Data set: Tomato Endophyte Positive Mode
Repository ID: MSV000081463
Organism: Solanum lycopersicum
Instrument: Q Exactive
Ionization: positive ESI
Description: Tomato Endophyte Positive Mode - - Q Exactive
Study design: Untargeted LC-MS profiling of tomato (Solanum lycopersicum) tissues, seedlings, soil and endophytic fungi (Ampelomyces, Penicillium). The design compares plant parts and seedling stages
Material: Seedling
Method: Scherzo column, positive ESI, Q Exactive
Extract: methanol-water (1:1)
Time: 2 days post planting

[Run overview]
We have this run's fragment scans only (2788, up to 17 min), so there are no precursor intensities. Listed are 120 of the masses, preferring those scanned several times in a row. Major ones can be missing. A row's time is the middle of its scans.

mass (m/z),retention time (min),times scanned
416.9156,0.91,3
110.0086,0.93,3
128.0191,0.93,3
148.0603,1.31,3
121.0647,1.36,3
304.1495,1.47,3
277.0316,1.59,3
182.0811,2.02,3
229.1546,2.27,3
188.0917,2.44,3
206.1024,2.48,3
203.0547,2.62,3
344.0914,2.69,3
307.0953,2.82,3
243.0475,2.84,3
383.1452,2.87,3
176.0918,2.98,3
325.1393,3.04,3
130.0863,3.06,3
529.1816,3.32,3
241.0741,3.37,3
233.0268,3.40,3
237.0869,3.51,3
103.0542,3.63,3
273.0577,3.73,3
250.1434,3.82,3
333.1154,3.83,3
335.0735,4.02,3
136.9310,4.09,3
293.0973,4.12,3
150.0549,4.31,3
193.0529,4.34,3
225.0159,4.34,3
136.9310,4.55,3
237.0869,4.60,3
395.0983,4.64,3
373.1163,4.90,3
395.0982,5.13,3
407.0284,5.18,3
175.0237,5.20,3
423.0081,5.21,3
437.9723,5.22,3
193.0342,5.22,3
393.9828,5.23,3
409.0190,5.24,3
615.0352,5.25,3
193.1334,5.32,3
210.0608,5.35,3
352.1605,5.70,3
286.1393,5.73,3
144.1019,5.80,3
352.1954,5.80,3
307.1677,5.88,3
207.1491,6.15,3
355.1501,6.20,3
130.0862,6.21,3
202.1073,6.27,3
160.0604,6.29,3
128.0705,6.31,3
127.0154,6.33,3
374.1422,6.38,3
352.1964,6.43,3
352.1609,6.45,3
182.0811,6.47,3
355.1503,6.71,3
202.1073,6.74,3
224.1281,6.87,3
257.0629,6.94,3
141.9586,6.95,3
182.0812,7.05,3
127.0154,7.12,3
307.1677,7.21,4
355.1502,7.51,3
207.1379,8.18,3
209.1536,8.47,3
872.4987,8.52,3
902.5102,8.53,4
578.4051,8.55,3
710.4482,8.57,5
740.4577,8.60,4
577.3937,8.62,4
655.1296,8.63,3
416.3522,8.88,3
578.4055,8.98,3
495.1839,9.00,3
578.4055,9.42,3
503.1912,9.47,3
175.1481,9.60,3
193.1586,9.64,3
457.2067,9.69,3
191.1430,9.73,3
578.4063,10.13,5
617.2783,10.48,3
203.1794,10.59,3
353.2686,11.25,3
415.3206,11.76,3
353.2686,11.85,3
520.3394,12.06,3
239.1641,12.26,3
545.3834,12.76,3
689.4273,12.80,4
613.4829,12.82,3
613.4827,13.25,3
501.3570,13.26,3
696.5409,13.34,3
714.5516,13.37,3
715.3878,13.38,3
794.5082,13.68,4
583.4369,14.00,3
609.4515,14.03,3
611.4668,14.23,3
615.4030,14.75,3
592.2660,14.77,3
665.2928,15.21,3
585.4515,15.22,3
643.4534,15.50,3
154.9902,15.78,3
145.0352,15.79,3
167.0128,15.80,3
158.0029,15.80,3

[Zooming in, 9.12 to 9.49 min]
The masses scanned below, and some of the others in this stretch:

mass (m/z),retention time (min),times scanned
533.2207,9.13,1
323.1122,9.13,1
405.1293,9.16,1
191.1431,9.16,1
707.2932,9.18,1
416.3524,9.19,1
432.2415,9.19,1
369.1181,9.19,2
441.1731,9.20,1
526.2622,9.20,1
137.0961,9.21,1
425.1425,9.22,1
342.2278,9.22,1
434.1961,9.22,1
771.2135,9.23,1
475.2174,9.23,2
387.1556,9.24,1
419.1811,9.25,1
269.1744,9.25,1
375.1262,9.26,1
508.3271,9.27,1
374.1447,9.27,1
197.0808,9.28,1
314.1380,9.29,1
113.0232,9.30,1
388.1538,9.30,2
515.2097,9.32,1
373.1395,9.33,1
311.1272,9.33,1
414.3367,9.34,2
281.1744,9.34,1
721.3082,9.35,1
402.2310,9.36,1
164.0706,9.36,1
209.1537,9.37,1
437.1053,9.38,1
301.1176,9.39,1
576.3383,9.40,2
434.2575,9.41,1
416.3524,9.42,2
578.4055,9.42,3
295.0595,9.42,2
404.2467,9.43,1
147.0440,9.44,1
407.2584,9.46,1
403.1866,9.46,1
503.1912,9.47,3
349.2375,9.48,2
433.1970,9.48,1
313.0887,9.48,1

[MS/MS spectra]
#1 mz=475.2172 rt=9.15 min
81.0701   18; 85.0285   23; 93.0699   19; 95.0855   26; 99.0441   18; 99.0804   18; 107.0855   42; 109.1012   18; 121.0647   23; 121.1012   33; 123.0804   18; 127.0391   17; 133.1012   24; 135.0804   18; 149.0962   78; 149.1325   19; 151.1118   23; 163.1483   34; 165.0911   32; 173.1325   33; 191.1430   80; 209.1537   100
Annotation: Likely formula C22H34O11 ([M+H]+, ion C22H35O11+).
Peak assignments: m/z 209.1537 C13H21O2+; m/z 191.1430 C13H19O+; m/z 173.1325 C13H17+; m/z 165.0911 C10H13O2+; m/z 163.1483 C12H19+; m/z 151.1118 C10H15O+; m/z 149.1325 C11H17+; m/z 149.0962 C10H13O+; m/z 135.0804 C9H11O+; m/z 133.1012 C10H13+; m/z 127.0391 C6H7O3+; m/z 123.0804 C8H11O+; m/z 121.1012 C9H13+; m/z 121.0647 C8H9O+; m/z 109.1012 C8H13+; m/z 107.0855 C8H11+; m/z 99.0804 C6H11O+; m/z 99.0441 C5H7O2+; m/z 95.0855 C7H11+; m/z 93.0699 C7H9+; m/z 85.0285 C4H5O2+; m/z 81.0701 C6H9+

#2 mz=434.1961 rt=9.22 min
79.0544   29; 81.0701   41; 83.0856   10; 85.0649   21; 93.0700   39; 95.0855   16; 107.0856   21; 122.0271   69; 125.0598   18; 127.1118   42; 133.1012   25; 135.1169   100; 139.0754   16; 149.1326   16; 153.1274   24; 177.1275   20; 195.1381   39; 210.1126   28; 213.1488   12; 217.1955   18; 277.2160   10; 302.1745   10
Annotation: Tentative composition C21H33NNaO5S+. Another ion of the same compound would help confirm this.
Peak assignments: m/z 302.1745 C18H24NO3+; m/z 277.2160 C18H29O2+; m/z 217.1955 C16H25+; m/z 213.1488 C12H21O3+; m/z 210.1126 C11H16NO3+; m/z 195.1381 C12H19O2+; m/z 177.1275 C12H17O+; m/z 153.1274 C10H17O+; m/z 149.1326 C11H17+; m/z 139.0754 C8H11O2+; m/z 135.1169 C10H15+; m/z 133.1012 C10H13+; m/z 127.1118 C8H15O+; m/z 125.0598 C7H9O2+; m/z 122.0271 C3H8NO2S+; m/z 107.0856 C8H11+; m/z 95.0855 C7H11+; m/z 93.0700 C7H9+; m/z 85.0649 C5H9O+; m/z 83.0856 C6H11+; m/z 81.0701 C6H9+; m/z 79.0544 C6H7+

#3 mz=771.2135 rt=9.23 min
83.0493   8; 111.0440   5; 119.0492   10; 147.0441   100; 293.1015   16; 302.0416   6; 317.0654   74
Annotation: The ion is C37H39O18+. Likely class: Flavonoids.
Peak assignments: m/z 317.0654 C16H13O7+; m/z 293.1015 C15H17O6+; m/z 147.0441 C9H7O2+; m/z 119.0492 C8H7O+; m/z 111.0440 C6H7O2+; m/z 83.0493 C5H7O+

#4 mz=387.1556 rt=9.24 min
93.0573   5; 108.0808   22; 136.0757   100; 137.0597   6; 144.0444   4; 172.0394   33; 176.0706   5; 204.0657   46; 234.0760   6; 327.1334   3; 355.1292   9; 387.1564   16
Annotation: Low-mass fragments fit 136.0757 C8H10NO+, 108.0808 C7H10N+. Often a marker: 136.0757 (tyrosine immonium); isomers are possible. Candidate ion formulas, none certain: C20H23N2O6+, score 0.35. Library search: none.

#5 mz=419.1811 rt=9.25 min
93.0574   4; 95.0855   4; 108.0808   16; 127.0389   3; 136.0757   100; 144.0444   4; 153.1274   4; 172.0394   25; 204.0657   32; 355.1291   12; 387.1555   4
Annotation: Candidate ion formulas, none certain: C21H27N2O7+, score 0.64. The first would be C21H26N2O7 as [M+H]+. Assuming C21H27N2O7+: fragments: 387.1555 C20H23N2O6+, 355.1291 C19H19N2O5+, 204.0657 C11H10NO3+, 172.0394 C10H6NO2+, 153.1274 C10H17O+, 136.0757 C8H10NO+, 108.0808 C7H10N+. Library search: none.

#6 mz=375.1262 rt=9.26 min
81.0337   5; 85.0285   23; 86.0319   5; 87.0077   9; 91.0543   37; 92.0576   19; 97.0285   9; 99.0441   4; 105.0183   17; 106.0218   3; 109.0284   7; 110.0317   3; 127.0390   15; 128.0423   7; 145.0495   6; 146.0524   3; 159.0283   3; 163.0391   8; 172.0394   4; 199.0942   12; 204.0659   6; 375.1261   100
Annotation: Mass differences fit C6H8O6 to 199.0942. Low-mass fragments fit 127.0390 C6H7O3+, 109.0284 C6H5O2+, 105.0183 C3H5O4+, 99.0441 C5H7O2+, 97.0285 C5H5O2+, 91.0543 C7H7+, 87.0077 C3H3O3+, 85.0285 C4H5O2+, 81.0337 C5H5O+. Often a marker: 91.0543 (benzyl or tropylium); isomers are possible. No confident formula. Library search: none.

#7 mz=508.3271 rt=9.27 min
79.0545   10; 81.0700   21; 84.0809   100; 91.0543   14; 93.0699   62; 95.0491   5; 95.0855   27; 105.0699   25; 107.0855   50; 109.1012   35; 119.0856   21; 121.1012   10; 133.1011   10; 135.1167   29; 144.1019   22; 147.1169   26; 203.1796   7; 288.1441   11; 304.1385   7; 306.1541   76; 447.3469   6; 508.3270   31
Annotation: Tentative composition C28H46NO7+.
Peak assignments: m/z 508.3270 precursor; m/z 306.1541 C13H24NO7+; m/z 304.1385 C13H22NO7+; m/z 288.1441 C13H22NO6+; m/z 203.1796 C15H23+; m/z 147.1169 C11H15+; m/z 144.1019 C7H14NO2+; m/z 135.1167 C10H15+; m/z 133.1011 C10H13+; m/z 121.1012 C9H13+; m/z 119.0856 C9H11+; m/z 109.1012 C8H13+; m/z 107.0855 C8H11+; m/z 105.0699 C8H9+; m/z 95.0855 C7H11+; m/z 95.0491 C6H7O+; m/z 93.0699 C7H9+; m/z 91.0543 C7H7+; m/z 84.0809 C5H10N+; m/z 81.0700 C6H9+; m/z 79.0545 C6H7+

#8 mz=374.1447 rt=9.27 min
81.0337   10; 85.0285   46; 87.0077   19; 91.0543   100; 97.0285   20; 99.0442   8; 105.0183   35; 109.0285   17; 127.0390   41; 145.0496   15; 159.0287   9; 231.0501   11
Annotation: [M+NH4]+ of C16H20O9; a weak lead is O=C(O)CC(=O)OCC1OC(OCc2ccccc2)C(O)C(O)C1O or something close to it. Likely class: Organooxygen compounds.
Peak assignments: m/z 231.0501 C9H11O7+; m/z 159.0287 C6H7O5+; m/z 145.0496 C6H9O4+; m/z 127.0390 C6H7O3+; m/z 109.0285 C6H5O2+; m/z 105.0183 C3H5O4+; m/z 99.0442 C5H7O2+; m/z 97.0285 C5H5O2+; m/z 91.0543 C7H7+; m/z 87.0077 C3H3O3+; m/z 85.0285 C4H5O2+; m/z 81.0337 C5H5O+

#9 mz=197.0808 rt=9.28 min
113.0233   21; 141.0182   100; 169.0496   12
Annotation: Likely formula C10H12O4 ([M+H]+, ion C10H13O4+). Likely class: Organooxygen compounds.
Possible structures for C10H12O4 [M+H]+ (probability): CCOC1=CC(=O)C(OCC)=CC1=O (0.39); 2,6-diethoxycyclohexa-2,5-diene-1,4-dione, CCOC1=CC(=O)C=C(OCC)C1=O (0.12); 2,3-diethoxycyclohexa-2,5-diene-1,4-dione, CCOC1=C(OCC)C(=O)C=CC1=O (0.07); 4,5-diethoxycyclohexa-3,5-diene-1,2-dione, CCOC1=CC(=O)C(=O)C=C1OCC (0.05); none of these (0.37)
Peak assignments: m/z 169.0496 C8H9O4+ (C2H4 lost); m/z 141.0182 C6H5O4+ (C4H8 lost); m/z 113.0233 C5H5O3+ (C5H8O lost)

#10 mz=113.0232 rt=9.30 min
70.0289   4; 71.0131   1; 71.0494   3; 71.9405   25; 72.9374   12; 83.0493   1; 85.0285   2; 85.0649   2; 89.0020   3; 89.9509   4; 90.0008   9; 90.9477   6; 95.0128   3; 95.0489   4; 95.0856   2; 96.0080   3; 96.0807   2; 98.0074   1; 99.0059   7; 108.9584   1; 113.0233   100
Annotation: The ion is C5H5O3+. May be an in-source fragment.

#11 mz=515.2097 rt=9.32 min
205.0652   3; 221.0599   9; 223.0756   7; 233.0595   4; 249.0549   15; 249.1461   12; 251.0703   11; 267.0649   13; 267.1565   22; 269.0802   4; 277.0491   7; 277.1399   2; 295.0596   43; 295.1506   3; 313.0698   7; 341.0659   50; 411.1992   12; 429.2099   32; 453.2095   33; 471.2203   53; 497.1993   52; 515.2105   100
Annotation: Likely formula C22H36O12 ([M+Na]+, ion C22H36NaO12+).
Peak assignments: m/z 515.2105 precursor; m/z 497.1993 C22H34NaO11+ (H2O lost); m/z 471.2203 C21H36NaO10+ (CO2 lost); m/z 453.2095 C21H34NaO9+ (CH2O3 lost); m/z 429.2099 C19H34NaO9+ (C3H2O3 lost); m/z 411.1992 C19H32NaO8+; m/z 295.1506 C14H24NaO5+; m/z 277.1399 C14H22NaO4+; m/z 277.0491 C17H9O4+; m/z 269.0802 C16H13O4+; m/z 267.1565 C13H24NaO4+; m/z 267.0649 C16H11O4+; m/z 251.0703 C16H11O3+; m/z 249.1461 C13H22NaO3+; m/z 249.0549 C16H9O3+; m/z 233.0595 C16H9O2+; m/z 223.0756 C15H11O2+; m/z 221.0599 C15H9O2+; m/z 205.0652 C15H9O+

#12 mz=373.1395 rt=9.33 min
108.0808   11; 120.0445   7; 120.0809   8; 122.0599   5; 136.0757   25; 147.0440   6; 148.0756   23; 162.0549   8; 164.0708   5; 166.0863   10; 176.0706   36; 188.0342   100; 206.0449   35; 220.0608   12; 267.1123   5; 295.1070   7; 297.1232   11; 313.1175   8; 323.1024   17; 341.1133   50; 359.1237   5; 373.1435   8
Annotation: Likely formula C19H20N2O6 ([M+H]+, ion C19H21N2O6+).
Peak assignments: m/z 373.1435 precursor; m/z 359.1237 C18H19N2O6+ (CH2 lost); m/z 341.1133 C18H17N2O5+ (CH4O lost); m/z 323.1024 C18H15N2O4+; m/z 313.1175 C17H17N2O4+ (C2H4O2 lost); m/z 297.1232 C17H17N2O3+ (C2H4O3 lost); m/z 295.1070 C17H15N2O3+ (C2H6O3 lost); m/z 267.1123 C16H15N2O2+; m/z 220.0608 C11H10NO4+; m/z 206.0449 C10H8NO4+; m/z 188.0342 C10H6NO3+; m/z 176.0706 C10H10NO2+; m/z 166.0863 C9H12NO2+; m/z 164.0708 C9H10NO2+; m/z 162.0549 C9H8NO2+; m/z 148.0756 C9H10NO+; m/z 147.0440 C9H7O2+; m/z 136.0757 C8H10NO+; m/z 122.0599 C7H8NO+; m/z 120.0809 C8H10N+; m/z 120.0445 C7H6NO+; m/z 108.0808 C7H10N+

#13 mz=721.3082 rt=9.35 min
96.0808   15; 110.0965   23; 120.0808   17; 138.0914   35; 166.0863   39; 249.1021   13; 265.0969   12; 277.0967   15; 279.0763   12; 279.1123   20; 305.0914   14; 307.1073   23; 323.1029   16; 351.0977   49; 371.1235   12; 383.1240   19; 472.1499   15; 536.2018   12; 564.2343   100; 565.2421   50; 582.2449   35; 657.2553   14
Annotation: Low-mass fragments fit 138.0914 C8H12NO+, 120.0808 C8H10N+, 110.0965 C7H12N+, 96.0808 C6H10N+. Often a marker: 120.0808 (phenylalanine immonium); isomers are possible. Candidate ion formulas, none certain: C38H49N4O6S2+, score 0.44. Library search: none.

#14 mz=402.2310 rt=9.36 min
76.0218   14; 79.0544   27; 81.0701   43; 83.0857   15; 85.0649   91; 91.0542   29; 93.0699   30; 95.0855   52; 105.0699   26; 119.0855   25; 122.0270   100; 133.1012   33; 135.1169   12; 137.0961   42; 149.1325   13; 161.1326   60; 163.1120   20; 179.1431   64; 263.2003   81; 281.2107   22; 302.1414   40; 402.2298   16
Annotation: Tentative composition C20H36NO5S+.
Peak assignments: m/z 402.2298 precursor; m/z 302.1414 C14H24NO4S+; m/z 281.2107 C17H29O3+; m/z 263.2003 C17H27O2+; m/z 179.1431 C12H19O+; m/z 163.1120 C11H15O+; m/z 161.1326 C12H17+; m/z 149.1325 C11H17+; m/z 137.0961 C9H13O+; m/z 135.1169 C10H15+; m/z 133.1012 C10H13+; m/z 122.0270 C3H8NO2S+; m/z 119.0855 C9H11+; m/z 105.0699 C8H9+; m/z 95.0855 C7H11+; m/z 93.0699 C7H9+; m/z 91.0542 C7H7+; m/z 85.0649 C5H9O+; m/z 83.0857 C6H11+; m/z 81.0701 C6H9+; m/z 79.0544 C6H7+; m/z 76.0218 C2H6NS+

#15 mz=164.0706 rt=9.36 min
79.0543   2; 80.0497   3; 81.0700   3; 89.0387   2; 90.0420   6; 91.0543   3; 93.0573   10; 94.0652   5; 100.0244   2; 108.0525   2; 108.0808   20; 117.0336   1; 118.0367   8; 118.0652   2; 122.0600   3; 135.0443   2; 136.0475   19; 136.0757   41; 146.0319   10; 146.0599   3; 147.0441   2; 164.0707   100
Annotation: Tentative composition C9H10NO2+.
Peak assignments: m/z 164.0707 precursor; m/z 147.0441 C9H7O2+ (NH3 lost); m/z 146.0599 C9H8NO+ (H2O lost); m/z 136.0757 C8H10NO+ (CO lost); m/z 135.0443 C8H7O2+ (CH3N lost); m/z 122.0600 C7H8NO+ (C2H2O lost); m/z 118.0652 C8H8N+ (CH2O2 lost); m/z 108.0808 C7H10N+ (C2O2 lost); m/z 94.0652 C6H8N+ (C3H2O2 lost); m/z 93.0573 C6H7N+•; m/z 91.0543 C7H7+ (C2H3NO2 lost); m/z 89.0387 C7H5+ (C2H5NO2 lost); m/z 81.0700 C6H9+ (C3HNO2 lost); m/z 80.0497 C5H6N+ (C4H4O2 lost); m/z 79.0543 C6H7+ (C3H3NO2 lost)

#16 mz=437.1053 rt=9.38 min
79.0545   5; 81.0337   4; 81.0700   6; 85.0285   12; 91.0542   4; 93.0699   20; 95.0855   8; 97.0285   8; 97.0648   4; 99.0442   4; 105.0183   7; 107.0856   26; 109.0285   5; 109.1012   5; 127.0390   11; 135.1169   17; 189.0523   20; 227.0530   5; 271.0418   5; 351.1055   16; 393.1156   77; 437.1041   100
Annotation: Tentative composition C18H22NaO11+. Another ion of the same compound would help confirm this.
Peak assignments: m/z 437.1041 precursor; m/z 393.1156 C17H22NaO9+ (CO2 lost); m/z 351.1055 C15H20NaO8+ (C3H2O3 lost); m/z 271.0418 C9H12NaO8+; m/z 227.0530 C8H12NaO6+; m/z 189.0523 C9H10NaO3+; m/z 135.1169 C10H15+; m/z 127.0390 C6H7O3+; m/z 109.1012 C8H13+; m/z 109.0285 C6H5O2+; m/z 107.0856 C8H11+; m/z 105.0183 C3H5O4+; m/z 99.0442 C5H7O2+; m/z 97.0648 C6H9O+; m/z 97.0285 C5H5O2+; m/z 95.0855 C7H11+; m/z 93.0699 C7H9+; m/z 91.0542 C7H7+; m/z 85.0285 C4H5O2+; m/z 81.0700 C6H9+; m/z 81.0337 C5H5O+; m/z 79.0545 C6H7+

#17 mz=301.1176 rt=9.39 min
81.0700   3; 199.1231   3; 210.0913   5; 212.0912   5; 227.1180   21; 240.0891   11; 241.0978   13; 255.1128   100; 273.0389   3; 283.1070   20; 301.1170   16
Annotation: Likely formula C16H16N2O4 ([M+H]+, ion C16H17N2O4+).
Possible structures for C16H16N2O4 [M+H]+ (probability): C=CC1=C(C)C(=CC2=C(C)C(=CCC(=O)O)C(=O)N2)NC1=O (in silico) (0.05); C=CC1=C(C)C(=O)NC1=CC1=C(C)C(=CCC(=O)O)C(=O)N1 (in silico) (0.05); none of these (0.90)
Peak assignments: m/z 301.1170 precursor; m/z 283.1070 C16H15N2O3+ (H2O lost); m/z 255.1128 C15H15N2O2+ (CH2O2 lost); m/z 241.0978 C14H13N2O2+ (C2H4O2 lost); m/z 240.0891 C14H12N2O2+•; m/z 227.1180 C14H15N2O+ (C2H2O3 lost); m/z 212.0912 C10H14NO4+ (C6H3N lost); m/z 210.0913 C14H12NO+ (C2H5NO3 lost)

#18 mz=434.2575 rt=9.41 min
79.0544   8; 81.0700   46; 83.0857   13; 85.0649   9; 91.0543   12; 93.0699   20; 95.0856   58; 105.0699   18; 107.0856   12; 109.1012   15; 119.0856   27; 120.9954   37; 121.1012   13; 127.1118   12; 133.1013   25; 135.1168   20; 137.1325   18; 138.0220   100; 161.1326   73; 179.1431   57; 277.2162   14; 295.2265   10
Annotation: Tentative composition C21H40NO6S+.
Peak assignments: m/z 295.2265 C18H31O3+; m/z 277.2162 C18H29O2+; m/z 179.1431 C12H19O+; m/z 161.1326 C12H17+; m/z 138.0220 C3H8NO3S+; m/z 137.1325 C10H17+; m/z 135.1168 C10H15+; m/z 133.1013 C10H13+; m/z 127.1118 C8H15O+; m/z 121.1012 C9H13+; m/z 120.9954 C3H5O3S+; m/z 119.0856 C9H11+; m/z 109.1012 C8H13+; m/z 107.0856 C8H11+; m/z 105.0699 C8H9+; m/z 95.0856 C7H11+; m/z 93.0699 C7H9+; m/z 91.0543 C7H7+; m/z 85.0649 C5H9O+; m/z 83.0857 C6H11+; m/z 81.0700 C6H9+; m/z 79.0544 C6H7+

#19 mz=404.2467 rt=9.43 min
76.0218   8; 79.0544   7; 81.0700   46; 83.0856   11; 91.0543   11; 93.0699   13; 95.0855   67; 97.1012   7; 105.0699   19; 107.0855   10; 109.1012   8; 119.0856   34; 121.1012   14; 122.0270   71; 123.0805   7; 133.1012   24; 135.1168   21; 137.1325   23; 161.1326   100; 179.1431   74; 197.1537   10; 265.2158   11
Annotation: Likely formula C20H37NO5S ([M+H]+, ion C20H38NO5S+).
Peak assignments: m/z 265.2158 C17H29O2+; m/z 197.1537 C12H21O2+; m/z 179.1431 C12H19O+; m/z 161.1326 C12H17+; m/z 137.1325 C10H17+; m/z 135.1168 C10H15+; m/z 133.1012 C10H13+; m/z 123.0805 C8H11O+; m/z 122.0270 C3H8NO2S+; m/z 121.1012 C9H13+; m/z 119.0856 C9H11+; m/z 109.1012 C8H13+; m/z 107.0855 C8H11+; m/z 105.0699 C8H9+; m/z 97.1012 C7H13+; m/z 95.0855 C7H11+; m/z 93.0699 C7H9+; m/z 91.0543 C7H7+; m/z 83.0856 C6H11+; m/z 81.0700 C6H9+; m/z 79.0544 C6H7+; m/z 76.0218 C2H6NS+

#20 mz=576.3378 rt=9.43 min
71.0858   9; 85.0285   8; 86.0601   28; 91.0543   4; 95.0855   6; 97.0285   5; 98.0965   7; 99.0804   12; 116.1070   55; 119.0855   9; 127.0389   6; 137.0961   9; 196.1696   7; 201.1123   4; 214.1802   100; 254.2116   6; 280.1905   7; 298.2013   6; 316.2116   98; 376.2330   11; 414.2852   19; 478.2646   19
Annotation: Tentative composition C28H50NO11+.
Peak assignments: m/z 478.2646 C22H40NO10+ (C6H10O lost); m/z 414.2852 C22H40NO6+; m/z 376.2330 C18H34NO7+; m/z 316.2116 C16H30NO5+; m/z 298.2013 C16H28NO4+; m/z 280.1905 C16H26NO3+; m/z 254.2116 C15H28NO2+; m/z 214.1802 C12H24NO2+; m/z 196.1696 C12H22NO+; m/z 137.0961 C9H13O+; m/z 127.0389 C6H7O3+; m/z 119.0855 C9H11+; m/z 116.1070 C6H14NO+; m/z 99.0804 C6H11O+; m/z 98.0965 C6H12N+; m/z 97.0285 C5H5O2+; m/z 95.0855 C7H11+; m/z 86.0601 C4H8NO+; m/z 85.0285 C4H5O2+; m/z 71.0858 C5H11+

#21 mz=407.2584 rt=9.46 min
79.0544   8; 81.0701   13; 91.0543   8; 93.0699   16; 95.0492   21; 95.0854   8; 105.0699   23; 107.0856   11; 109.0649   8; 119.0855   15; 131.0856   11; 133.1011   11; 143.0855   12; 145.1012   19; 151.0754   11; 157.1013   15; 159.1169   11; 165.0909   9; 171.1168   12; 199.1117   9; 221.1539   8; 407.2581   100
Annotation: Tentative composition C27H35O3+.
Peak assignments: m/z 407.2581 precursor; m/z 221.1539 C14H21O2+; m/z 199.1117 C14H15O+; m/z 171.1168 C13H15+; m/z 165.0909 C10H13O2+; m/z 159.1169 C12H15+; m/z 157.1013 C12H13+; m/z 151.0754 C9H11O2+; m/z 145.1012 C11H13+; m/z 143.0855 C11H11+; m/z 133.1011 C10H13+; m/z 131.0856 C10H11+; m/z 119.0855 C9H11+; m/z 109.0649 C7H9O+; m/z 107.0856 C8H11+; m/z 105.0699 C8H9+; m/z 95.0854 C7H11+; m/z 95.0492 C6H7O+; m/z 93.0699 C7H9+; m/z 91.0543 C7H7+; m/z 81.0701 C6H9+; m/z 79.0544 C6H7+

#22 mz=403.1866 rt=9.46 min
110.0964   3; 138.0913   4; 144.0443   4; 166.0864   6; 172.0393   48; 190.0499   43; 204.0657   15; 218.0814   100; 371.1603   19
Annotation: Likely formula C21H26N2O6 ([M+H]+, ion C21H27N2O6+).
Peak assignments: m/z 371.1603 C20H23N2O5+ (CH4O lost); m/z 218.0814 C12H12NO3+; m/z 204.0657 C11H10NO3+; m/z 190.0499 C10H8NO3+; m/z 172.0393 C10H6NO2+; m/z 166.0864 C9H12NO2+; m/z 144.0443 C9H6NO+

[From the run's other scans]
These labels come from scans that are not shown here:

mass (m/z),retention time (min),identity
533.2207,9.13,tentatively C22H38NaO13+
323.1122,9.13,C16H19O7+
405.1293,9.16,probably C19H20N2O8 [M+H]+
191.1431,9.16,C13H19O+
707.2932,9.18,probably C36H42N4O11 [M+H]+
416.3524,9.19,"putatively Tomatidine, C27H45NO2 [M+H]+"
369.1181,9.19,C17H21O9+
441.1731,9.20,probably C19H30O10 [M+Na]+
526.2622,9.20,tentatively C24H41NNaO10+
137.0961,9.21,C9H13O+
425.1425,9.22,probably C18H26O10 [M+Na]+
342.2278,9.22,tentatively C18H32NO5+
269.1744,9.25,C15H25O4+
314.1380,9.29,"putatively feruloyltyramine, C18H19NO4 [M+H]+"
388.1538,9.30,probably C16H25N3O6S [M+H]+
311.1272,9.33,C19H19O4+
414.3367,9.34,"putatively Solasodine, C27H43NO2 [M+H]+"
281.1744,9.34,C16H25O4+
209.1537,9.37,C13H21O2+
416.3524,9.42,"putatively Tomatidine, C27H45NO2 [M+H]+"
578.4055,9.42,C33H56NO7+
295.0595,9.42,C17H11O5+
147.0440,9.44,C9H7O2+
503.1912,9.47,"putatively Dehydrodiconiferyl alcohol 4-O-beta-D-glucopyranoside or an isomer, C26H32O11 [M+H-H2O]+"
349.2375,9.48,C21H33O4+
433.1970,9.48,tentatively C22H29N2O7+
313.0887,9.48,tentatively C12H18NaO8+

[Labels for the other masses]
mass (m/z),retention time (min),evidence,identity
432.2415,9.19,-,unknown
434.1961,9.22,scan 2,tentatively C21H33NNaO5S+
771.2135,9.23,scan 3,C37H39O18+
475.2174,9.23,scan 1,probably C22H34O11 [M+H]+
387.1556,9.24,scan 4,unknown
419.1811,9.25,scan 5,unknown
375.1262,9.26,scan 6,unknown
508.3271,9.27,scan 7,tentatively C28H46NO7+
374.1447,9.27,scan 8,"tentatively O=C(O)CC(=O)OCC1OC(OCc2ccccc2)C(O)C(O)C1O or an isomer, C16H20O9 [M+NH4]+"
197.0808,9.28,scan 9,probably C10H12O4 [M+H]+
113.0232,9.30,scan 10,probably C5H5O3+
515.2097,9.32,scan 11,probably C22H36O12 [M+Na]+
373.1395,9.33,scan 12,probably C19H20N2O6 [M+H]+
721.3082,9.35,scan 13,unknown
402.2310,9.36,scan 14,tentatively C20H36NO5S+
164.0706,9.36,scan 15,tentatively C9H10NO2+
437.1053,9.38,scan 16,tentatively C18H22NaO11+
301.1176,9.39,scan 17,probably C16H16N2O4 [M+H]+
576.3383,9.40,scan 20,tentatively C28H50NO11+
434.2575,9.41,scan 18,tentatively C21H40NO6S+
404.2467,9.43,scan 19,probably C20H37NO5S [M+H]+
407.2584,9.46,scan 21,tentatively C27H35O3+
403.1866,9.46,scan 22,probably C21H26N2O6 [M+H]+